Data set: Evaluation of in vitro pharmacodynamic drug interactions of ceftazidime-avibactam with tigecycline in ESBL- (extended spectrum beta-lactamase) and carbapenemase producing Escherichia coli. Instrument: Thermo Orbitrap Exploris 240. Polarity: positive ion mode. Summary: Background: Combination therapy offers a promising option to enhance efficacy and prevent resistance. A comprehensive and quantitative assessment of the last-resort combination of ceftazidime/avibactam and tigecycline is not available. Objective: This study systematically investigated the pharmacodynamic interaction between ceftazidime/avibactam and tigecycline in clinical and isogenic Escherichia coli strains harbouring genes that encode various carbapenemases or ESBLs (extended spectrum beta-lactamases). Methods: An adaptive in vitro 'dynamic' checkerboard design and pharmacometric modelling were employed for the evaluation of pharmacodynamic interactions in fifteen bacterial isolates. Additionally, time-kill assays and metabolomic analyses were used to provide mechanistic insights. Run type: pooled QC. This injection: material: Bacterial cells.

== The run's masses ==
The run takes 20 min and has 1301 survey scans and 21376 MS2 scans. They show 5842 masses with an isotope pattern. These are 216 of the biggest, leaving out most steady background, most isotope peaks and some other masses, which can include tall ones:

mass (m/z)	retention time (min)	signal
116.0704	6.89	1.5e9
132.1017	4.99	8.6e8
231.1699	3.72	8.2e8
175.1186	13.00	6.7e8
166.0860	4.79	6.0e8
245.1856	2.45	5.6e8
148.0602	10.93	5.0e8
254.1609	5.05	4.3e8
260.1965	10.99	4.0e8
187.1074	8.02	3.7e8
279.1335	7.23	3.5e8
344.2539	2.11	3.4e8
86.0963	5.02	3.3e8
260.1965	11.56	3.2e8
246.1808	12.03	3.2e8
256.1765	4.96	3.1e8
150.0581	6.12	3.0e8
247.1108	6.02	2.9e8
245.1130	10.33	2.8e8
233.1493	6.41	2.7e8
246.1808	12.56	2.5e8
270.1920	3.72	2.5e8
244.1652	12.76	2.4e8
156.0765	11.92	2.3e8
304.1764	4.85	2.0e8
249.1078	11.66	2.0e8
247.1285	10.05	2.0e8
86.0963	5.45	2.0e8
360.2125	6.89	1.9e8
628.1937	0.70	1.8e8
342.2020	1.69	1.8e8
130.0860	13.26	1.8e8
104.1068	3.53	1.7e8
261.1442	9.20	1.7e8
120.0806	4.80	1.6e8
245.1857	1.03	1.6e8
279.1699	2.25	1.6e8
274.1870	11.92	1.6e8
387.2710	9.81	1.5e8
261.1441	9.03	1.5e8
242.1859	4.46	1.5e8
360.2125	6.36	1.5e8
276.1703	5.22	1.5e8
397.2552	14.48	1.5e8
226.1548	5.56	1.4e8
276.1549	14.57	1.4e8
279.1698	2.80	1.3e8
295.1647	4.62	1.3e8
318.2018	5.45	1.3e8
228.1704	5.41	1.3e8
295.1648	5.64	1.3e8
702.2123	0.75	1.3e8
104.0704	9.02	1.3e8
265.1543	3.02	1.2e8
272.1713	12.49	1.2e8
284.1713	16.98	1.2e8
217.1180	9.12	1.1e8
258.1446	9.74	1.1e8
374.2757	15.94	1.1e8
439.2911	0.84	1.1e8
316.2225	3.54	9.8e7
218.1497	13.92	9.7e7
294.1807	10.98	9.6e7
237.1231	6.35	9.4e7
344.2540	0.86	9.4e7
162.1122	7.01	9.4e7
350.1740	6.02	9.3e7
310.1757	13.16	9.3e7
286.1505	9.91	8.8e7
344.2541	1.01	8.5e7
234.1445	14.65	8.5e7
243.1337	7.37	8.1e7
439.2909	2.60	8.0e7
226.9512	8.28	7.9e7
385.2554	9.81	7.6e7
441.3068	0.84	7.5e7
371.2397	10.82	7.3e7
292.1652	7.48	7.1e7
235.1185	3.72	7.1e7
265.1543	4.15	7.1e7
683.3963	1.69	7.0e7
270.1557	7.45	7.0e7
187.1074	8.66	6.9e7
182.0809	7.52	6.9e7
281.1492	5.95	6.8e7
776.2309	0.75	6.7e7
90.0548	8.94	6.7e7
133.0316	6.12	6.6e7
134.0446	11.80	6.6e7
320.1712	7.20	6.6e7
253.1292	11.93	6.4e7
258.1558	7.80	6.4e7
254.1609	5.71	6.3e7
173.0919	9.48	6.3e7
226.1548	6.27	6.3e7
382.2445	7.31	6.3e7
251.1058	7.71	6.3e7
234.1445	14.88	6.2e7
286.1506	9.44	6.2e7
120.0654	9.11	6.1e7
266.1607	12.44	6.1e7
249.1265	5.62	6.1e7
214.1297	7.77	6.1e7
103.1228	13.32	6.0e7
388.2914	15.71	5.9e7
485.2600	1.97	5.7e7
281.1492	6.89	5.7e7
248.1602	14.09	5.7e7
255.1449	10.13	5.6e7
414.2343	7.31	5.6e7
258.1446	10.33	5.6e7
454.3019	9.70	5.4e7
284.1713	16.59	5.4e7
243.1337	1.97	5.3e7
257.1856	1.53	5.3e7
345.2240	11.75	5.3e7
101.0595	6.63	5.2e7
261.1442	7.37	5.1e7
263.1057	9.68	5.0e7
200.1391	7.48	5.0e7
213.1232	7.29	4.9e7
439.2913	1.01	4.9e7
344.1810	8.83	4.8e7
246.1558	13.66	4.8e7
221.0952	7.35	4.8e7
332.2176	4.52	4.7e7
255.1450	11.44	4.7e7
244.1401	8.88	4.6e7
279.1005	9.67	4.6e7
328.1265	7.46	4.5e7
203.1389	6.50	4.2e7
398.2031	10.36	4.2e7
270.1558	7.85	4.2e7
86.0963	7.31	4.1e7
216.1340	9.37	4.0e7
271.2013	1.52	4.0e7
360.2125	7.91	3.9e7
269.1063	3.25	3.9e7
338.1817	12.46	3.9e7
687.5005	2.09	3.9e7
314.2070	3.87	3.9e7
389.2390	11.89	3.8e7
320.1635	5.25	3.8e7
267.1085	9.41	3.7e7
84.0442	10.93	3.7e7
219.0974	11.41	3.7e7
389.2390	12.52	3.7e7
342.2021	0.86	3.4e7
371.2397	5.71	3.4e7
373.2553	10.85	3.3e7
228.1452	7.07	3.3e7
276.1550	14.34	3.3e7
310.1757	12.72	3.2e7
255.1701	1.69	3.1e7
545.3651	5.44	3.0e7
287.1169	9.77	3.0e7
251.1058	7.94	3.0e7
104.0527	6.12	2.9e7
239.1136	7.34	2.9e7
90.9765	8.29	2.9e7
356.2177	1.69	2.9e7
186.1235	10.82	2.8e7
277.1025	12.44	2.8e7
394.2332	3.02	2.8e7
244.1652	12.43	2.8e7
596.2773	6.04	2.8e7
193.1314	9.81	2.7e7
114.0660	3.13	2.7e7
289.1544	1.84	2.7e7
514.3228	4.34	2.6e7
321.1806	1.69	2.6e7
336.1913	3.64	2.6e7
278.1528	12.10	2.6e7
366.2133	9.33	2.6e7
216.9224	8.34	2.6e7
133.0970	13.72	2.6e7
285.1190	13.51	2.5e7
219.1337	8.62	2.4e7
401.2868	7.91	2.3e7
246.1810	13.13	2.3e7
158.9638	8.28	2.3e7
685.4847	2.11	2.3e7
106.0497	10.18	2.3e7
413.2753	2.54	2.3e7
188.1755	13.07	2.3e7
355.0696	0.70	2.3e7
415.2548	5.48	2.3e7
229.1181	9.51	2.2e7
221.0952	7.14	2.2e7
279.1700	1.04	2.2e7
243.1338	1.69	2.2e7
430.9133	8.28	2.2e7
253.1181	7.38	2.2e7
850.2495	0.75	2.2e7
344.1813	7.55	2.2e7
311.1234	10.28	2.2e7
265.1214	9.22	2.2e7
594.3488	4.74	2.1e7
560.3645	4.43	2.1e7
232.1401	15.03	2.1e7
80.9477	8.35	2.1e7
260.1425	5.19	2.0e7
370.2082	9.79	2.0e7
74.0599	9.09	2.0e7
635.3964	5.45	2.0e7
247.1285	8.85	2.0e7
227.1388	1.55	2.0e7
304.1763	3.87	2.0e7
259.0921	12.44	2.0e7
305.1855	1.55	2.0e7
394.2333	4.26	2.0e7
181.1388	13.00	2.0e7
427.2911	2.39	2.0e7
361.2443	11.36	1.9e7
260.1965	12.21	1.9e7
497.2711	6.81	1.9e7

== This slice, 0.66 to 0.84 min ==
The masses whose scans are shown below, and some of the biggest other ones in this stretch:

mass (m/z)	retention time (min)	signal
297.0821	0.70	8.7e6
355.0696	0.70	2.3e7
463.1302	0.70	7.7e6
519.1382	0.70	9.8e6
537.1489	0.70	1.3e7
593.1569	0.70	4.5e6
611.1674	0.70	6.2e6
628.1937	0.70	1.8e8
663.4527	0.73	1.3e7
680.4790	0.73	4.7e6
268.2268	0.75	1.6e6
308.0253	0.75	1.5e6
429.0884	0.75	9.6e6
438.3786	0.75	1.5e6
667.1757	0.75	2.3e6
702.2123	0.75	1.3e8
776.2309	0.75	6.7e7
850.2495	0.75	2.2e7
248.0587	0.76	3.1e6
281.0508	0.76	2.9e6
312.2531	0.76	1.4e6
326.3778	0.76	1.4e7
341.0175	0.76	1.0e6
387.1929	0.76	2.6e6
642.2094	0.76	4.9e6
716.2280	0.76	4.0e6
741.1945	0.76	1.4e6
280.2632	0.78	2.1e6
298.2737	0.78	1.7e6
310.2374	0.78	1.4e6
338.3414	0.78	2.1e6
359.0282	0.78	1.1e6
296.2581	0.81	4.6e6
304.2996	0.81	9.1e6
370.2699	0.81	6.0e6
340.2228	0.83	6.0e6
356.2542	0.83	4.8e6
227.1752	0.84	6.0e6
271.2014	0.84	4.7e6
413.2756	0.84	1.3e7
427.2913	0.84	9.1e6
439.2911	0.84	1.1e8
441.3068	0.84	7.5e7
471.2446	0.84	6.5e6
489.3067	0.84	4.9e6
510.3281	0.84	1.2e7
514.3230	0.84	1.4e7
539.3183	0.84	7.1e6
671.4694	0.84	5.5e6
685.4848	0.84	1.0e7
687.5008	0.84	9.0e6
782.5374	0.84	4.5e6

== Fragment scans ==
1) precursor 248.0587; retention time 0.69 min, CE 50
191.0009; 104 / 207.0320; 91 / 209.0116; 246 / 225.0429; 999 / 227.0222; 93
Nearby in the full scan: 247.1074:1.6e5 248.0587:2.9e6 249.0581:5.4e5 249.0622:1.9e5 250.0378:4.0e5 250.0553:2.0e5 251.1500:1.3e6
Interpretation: Likely siloxane background ion. Confidence 0.95.

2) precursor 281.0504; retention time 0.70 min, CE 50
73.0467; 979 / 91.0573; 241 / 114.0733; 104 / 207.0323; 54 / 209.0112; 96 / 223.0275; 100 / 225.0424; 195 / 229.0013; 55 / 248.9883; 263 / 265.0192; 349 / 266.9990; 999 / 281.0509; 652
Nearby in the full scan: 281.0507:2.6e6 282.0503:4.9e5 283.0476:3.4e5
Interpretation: Likely siloxane background ion. Confidence 0.95.

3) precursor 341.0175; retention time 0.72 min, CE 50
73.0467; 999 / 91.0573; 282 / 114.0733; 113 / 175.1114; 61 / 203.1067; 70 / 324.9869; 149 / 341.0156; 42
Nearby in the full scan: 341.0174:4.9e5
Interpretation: Likely metal adduct ion. Confidence 0.82.

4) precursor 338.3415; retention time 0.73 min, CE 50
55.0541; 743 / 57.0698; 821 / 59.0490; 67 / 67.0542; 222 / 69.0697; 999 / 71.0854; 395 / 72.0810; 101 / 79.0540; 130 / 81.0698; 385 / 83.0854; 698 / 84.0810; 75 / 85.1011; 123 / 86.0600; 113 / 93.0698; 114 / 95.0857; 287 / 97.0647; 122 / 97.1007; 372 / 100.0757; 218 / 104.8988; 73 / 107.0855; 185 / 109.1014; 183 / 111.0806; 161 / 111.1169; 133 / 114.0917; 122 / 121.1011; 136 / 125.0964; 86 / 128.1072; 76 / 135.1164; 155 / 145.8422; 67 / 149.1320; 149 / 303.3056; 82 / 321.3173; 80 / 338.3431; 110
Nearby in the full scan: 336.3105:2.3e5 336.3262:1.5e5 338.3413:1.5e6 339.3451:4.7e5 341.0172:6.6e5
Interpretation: Lipid FA 22:1 amide (C22H43NO, [M+H]+), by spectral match. (fatty acid amide).
Peaks: 338.3431 = C22H44NO+ precursor; 149.1320 = C11H17+; 135.1164 = C10H15+; 128.1072 = C7H14NO+; 125.0964 = C8H13O+; 121.1011 = C9H13+; 114.0917 = C6H12NO+; 111.1169 = C8H15+; 111.0806 = C7H11O+; 109.1014 = C8H13+; 107.0855 = C8H11+; 100.0757 = C5H10NO+; 97.1007 = C7H13+; 97.0647 = C6H9O+; 95.0857 = C7H11+; 93.0698 = C7H9+; 86.0600 = C4H8NO+; 85.1011 = C6H13+; 83.0854 = C6H11+; 81.0698 = C6H9+; 71.0854 = C5H11+; 69.0697 = C5H9+; 67.0542 = C5H7+; 57.0698 = C4H9+; 55.0541 = C4H7+

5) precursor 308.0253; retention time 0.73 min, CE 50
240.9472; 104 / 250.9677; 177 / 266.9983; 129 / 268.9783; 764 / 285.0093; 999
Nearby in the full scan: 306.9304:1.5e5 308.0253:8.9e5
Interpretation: Likely siloxane background ion. Confidence 0.95.

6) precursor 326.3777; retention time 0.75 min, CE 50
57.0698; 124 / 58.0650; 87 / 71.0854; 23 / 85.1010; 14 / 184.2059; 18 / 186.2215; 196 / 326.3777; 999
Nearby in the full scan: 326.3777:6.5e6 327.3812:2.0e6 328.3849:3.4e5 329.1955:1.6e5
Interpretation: [M]+ of C22H48N: Didecyl-dimethylammonium, CCCCCCCCCC[N+](C)(C)CCCCCCCCCC, or an isomer much like it. Confidence 0.97. Class: Organonitrogen compounds.
Peaks: 326.3777 = C22H48N+ precursor; 186.2215 = C12H28N+; 184.2059 = C12H26N+; 85.1010 = C6H13+; 71.0854 = C5H11+; 58.0650 = C3H8N+; 57.0698 = C4H9+

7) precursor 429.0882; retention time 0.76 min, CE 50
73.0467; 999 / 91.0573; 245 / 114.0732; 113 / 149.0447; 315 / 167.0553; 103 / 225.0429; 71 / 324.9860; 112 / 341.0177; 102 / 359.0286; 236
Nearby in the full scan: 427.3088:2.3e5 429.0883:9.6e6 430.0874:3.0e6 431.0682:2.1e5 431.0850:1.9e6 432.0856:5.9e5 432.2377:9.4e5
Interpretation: Likely siloxane background ion. Confidence 0.95.

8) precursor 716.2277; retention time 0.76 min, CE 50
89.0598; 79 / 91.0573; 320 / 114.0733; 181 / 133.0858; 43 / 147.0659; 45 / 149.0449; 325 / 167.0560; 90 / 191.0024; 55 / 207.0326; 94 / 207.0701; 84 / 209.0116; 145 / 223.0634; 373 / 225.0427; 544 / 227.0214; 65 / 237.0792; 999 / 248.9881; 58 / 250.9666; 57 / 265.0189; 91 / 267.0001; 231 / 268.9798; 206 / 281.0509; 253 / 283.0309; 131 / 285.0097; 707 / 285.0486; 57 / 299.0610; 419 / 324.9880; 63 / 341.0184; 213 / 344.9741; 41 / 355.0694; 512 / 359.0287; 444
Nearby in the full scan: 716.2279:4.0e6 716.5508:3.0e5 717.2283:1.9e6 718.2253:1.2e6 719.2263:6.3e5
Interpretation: Fragments with one fitting formula: 167.0560 C6H7N4O2+, 89.0598 C4H9O2+. Formula: undetermined. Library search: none.

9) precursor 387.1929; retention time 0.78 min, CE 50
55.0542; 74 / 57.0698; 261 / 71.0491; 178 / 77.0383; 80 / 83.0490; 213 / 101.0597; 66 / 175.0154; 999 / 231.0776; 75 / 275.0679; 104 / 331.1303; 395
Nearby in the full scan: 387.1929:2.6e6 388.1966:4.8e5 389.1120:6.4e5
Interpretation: Best ion formula, uncertain: C21H27N2O5+.

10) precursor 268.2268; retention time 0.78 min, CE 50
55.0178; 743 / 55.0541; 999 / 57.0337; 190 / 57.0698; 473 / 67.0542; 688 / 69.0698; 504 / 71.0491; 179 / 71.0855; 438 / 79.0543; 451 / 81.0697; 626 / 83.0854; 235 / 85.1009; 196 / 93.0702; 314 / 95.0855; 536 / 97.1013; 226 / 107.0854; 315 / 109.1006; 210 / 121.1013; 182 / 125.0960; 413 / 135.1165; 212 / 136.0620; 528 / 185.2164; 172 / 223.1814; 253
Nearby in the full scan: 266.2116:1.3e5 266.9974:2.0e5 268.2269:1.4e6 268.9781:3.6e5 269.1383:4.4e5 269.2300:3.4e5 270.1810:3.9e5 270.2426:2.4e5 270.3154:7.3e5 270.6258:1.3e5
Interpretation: The ion is C16H30NO2+. Confidence 0.98.
Peaks: 135.1165 = C10H15+; 125.0960 = C8H13O+; 121.1013 = C9H13+; 109.1006 = C8H13+; 107.0854 = C8H11+; 97.1013 = C7H13+; 95.0855 = C7H11+; 93.0702 = C7H9+; 85.1009 = C6H13+; 83.0854 = C6H11+; 81.0697 = C6H9+; 79.0543 = C6H7+; 71.0855 = C5H11+; 71.0491 = C4H7O+; 69.0698 = C5H9+; 67.0542 = C5H7+; 57.0698 = C4H9+; 57.0337 = C3H5O+; 55.0541 = C4H7+; 55.0178 = C3H3O+

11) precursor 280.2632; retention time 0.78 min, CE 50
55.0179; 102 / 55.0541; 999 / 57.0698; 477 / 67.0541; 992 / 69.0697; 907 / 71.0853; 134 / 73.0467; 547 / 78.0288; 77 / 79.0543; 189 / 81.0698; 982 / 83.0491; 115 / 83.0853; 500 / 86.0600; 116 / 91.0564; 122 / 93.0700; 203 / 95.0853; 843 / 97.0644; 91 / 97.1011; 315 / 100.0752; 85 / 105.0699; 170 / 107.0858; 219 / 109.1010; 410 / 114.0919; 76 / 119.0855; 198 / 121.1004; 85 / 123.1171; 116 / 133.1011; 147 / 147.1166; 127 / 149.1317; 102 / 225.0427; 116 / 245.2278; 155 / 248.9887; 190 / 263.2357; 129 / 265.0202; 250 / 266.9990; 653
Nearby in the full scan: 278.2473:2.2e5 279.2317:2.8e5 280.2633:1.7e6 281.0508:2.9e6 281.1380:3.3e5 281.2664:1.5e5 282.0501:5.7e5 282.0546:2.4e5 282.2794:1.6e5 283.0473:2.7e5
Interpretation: A weak lead: FA 18:2 amide, C18H33NO, [M+H]+. Confidence 0.63.
Peaks: 149.1317 = C11H17+; 147.1166 = C11H15+; 133.1011 = C10H13+; 123.1171 = C9H15+; 121.1004 = C9H13+; 119.0855 = C9H11+; 114.0919 = C6H12NO+; 109.1010 = C8H13+; 107.0858 = C8H11+; 105.0699 = C8H9+; 100.0752 = C5H10NO+; 97.1011 = C7H13+; 97.0644 = C6H9O+; 95.0853 = C7H11+; 93.0700 = C7H9+; 86.0600 = C4H8NO+; 83.0853 = C6H11+; 83.0491 = C5H7O+; 81.0698 = C6H9+; 79.0543 = C6H7+; 71.0853 = C5H11+; 69.0697 = C5H9+; 67.0541 = C5H7+; 57.0698 = C4H9+; 55.0541 = C4H7+; 55.0179 = C3H3O+

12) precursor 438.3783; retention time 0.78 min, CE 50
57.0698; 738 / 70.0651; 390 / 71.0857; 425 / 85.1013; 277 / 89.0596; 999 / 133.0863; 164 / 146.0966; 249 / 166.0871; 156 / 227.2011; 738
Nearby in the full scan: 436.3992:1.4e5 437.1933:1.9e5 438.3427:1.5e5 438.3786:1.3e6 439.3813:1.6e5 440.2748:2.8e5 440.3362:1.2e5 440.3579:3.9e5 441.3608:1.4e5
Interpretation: Best ion formula, uncertain: C23H52NO6+. Confidence 0.85. Class: Organooxygen compounds.
Peaks: 227.2011 = C14H27O2+; 85.1013 = C6H13+; 71.0857 = C5H11+; 57.0698 = C4H9+

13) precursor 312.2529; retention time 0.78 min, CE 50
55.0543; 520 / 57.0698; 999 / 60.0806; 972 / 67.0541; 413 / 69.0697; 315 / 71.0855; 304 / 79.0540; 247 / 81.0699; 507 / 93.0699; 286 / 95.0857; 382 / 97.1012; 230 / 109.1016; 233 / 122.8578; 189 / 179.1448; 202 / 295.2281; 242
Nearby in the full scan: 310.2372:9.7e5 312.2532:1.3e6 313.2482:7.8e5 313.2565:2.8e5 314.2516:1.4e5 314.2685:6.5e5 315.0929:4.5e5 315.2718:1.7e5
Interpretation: The ion is C18H34NO3+. Confidence 1.00.
Peaks: 109.1016 = C8H13+; 97.1012 = C7H13+; 95.0857 = C7H11+; 93.0699 = C7H9+; 81.0699 = C6H9+; 79.0540 = C6H7+; 71.0855 = C5H11+; 69.0697 = C5H9+; 67.0541 = C5H7+; 57.0698 = C4H9+; 55.0543 = C4H7+

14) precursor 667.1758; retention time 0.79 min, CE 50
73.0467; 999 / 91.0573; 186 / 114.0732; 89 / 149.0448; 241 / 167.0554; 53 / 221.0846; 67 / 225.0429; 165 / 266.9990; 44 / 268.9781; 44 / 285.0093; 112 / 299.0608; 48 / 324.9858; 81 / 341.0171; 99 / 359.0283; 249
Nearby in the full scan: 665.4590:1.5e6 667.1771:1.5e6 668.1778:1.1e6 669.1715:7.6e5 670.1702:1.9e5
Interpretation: Likely siloxane background ion. Confidence 0.95.

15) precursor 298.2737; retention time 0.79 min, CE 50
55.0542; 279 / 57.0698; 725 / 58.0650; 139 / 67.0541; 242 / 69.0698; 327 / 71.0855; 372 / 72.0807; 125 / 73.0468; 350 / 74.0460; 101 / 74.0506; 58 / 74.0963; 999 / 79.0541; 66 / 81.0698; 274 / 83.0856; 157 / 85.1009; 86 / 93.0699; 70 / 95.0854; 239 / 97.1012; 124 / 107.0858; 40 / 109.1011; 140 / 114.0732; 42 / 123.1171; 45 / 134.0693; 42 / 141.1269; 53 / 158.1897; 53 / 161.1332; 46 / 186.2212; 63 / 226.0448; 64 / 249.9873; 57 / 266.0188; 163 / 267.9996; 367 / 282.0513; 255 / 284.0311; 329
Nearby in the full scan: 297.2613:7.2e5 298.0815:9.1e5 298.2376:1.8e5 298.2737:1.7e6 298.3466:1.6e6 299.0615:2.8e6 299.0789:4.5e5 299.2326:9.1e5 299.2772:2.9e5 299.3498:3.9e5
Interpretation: The ion is C18H36NO2+. Confidence 1.00.
Peaks: 186.2212 = C12H28N+; 161.1332 = C12H17+; 158.1897 = C10H24N+; 141.1269 = C9H17O+; 123.1171 = C9H15+; 109.1011 = C8H13+; 107.0858 = C8H11+; 97.1012 = C7H13+; 95.0854 = C7H11+; 93.0699 = C7H9+; 85.1009 = C6H13+; 83.0856 = C6H11+; 81.0698 = C6H9+; 79.0541 = C6H7+; 74.0963 = C4H12N+; 72.0807 = C4H10N+; 71.0855 = C5H11+; 69.0698 = C5H9+; 67.0541 = C5H7+; 58.0650 = C3H8N+; 57.0698 = C4H9+; 55.0542 = C4H7+

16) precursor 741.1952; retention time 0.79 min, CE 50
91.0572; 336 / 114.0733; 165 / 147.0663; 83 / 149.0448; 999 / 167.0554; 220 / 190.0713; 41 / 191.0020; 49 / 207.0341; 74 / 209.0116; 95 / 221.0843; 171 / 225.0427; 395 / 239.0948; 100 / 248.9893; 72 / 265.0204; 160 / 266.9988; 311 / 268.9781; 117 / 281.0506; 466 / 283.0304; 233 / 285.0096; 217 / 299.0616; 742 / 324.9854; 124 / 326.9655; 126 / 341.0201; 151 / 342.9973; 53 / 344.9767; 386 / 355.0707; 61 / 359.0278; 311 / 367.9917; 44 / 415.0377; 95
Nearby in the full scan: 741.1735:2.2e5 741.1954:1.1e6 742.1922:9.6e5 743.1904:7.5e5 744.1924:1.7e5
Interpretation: Fragments with one fitting formula: 149.0448 C5H9O5+, 147.0663 C7H7N4+. Formula: undetermined. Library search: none.

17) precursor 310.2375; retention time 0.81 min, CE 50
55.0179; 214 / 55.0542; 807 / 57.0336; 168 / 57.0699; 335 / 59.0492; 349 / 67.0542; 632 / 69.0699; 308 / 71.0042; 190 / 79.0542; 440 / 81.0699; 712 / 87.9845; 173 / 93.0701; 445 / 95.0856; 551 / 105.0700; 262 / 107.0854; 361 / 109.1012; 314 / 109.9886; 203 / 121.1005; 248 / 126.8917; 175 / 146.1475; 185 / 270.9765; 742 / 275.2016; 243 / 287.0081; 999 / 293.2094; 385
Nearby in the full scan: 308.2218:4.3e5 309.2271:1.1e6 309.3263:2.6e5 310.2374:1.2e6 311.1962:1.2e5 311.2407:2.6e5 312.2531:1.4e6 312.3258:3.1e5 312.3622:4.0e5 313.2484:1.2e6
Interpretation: Ion C18H32NO3+, likely [M+NH4]+ of C18H28O3; structure open. Confidence 0.85.
Peaks: 121.1005 = C9H13+; 109.1012 = C8H13+; 107.0854 = C8H11+; 105.0700 = C8H9+; 95.0856 = C7H11+; 93.0701 = C7H9+; 81.0699 = C6H9+; 79.0542 = C6H7+; 69.0699 = C5H9+; 67.0542 = C5H7+; 59.0492 = C3H7O+; 57.0699 = C4H9+; 57.0336 = C3H5O+; 55.0542 = C4H7+; 55.0179 = C3H3O+

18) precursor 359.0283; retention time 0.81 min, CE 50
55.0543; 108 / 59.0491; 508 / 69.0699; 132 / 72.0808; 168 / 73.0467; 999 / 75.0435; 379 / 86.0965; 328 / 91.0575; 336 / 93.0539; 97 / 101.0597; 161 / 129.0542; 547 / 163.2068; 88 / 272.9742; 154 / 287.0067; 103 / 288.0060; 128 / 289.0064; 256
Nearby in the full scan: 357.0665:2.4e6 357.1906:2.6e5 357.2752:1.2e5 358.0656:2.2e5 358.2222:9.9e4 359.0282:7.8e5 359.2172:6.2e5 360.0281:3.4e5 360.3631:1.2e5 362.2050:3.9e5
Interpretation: Fragments with one fitting formula: 129.0542 C6H9O3+, 101.0597 C5H9O2+, 86.0965 C5H12N+, 72.0808 C4H10N+, 69.0699 C5H9+, 59.0491 C3H7O+, 55.0543 C4H7+. Commonly read as 86.0965 (leucine or isoleucine immonium), though other structures fit. Formula: undetermined. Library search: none.

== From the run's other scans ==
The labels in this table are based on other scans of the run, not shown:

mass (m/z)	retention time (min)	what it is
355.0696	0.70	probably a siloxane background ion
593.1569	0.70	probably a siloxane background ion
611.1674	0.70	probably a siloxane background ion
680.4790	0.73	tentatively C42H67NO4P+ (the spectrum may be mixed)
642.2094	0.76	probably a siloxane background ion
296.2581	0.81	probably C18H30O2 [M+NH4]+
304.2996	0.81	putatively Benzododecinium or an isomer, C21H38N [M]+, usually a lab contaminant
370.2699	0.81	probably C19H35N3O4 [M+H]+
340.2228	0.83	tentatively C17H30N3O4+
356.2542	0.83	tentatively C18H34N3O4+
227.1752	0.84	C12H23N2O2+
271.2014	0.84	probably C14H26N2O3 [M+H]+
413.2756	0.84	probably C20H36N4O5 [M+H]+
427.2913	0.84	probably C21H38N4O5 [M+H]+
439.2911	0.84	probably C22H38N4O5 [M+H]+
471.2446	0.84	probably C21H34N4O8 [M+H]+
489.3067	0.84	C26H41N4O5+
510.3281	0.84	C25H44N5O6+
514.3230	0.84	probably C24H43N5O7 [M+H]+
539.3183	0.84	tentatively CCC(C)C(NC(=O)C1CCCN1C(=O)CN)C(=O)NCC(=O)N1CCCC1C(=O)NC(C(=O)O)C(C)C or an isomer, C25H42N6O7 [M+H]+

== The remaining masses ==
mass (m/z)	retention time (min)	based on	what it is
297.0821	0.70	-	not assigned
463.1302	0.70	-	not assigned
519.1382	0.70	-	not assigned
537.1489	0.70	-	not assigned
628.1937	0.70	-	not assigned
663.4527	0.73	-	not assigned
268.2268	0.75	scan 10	C16H30NO2+
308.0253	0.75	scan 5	probably a siloxane background ion
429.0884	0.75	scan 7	probably a siloxane background ion
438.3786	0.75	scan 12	tentatively C23H52NO6+
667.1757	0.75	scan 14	probably a siloxane background ion
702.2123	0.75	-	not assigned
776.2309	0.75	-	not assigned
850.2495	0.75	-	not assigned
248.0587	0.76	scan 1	probably a siloxane background ion
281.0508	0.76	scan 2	probably a siloxane background ion
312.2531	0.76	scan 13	C18H34NO3+
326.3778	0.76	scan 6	Didecyl-dimethylammonium or an isomer, C22H48N [M]+, usually a lab contaminant
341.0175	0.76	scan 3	probably a metal adduct ion
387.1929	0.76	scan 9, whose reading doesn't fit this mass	not assigned
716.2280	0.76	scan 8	not assigned
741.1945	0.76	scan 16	not assigned
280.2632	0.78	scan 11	tentatively FA 18:2 amide, C18H33NO [M+H]+
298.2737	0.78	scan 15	C18H36NO2+
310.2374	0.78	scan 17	probably C18H28O3 [M+NH4]+
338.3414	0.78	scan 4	putatively FA 22:1 amide, C22H43NO [M+H]+, usually a lab contaminant
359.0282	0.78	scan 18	not assigned
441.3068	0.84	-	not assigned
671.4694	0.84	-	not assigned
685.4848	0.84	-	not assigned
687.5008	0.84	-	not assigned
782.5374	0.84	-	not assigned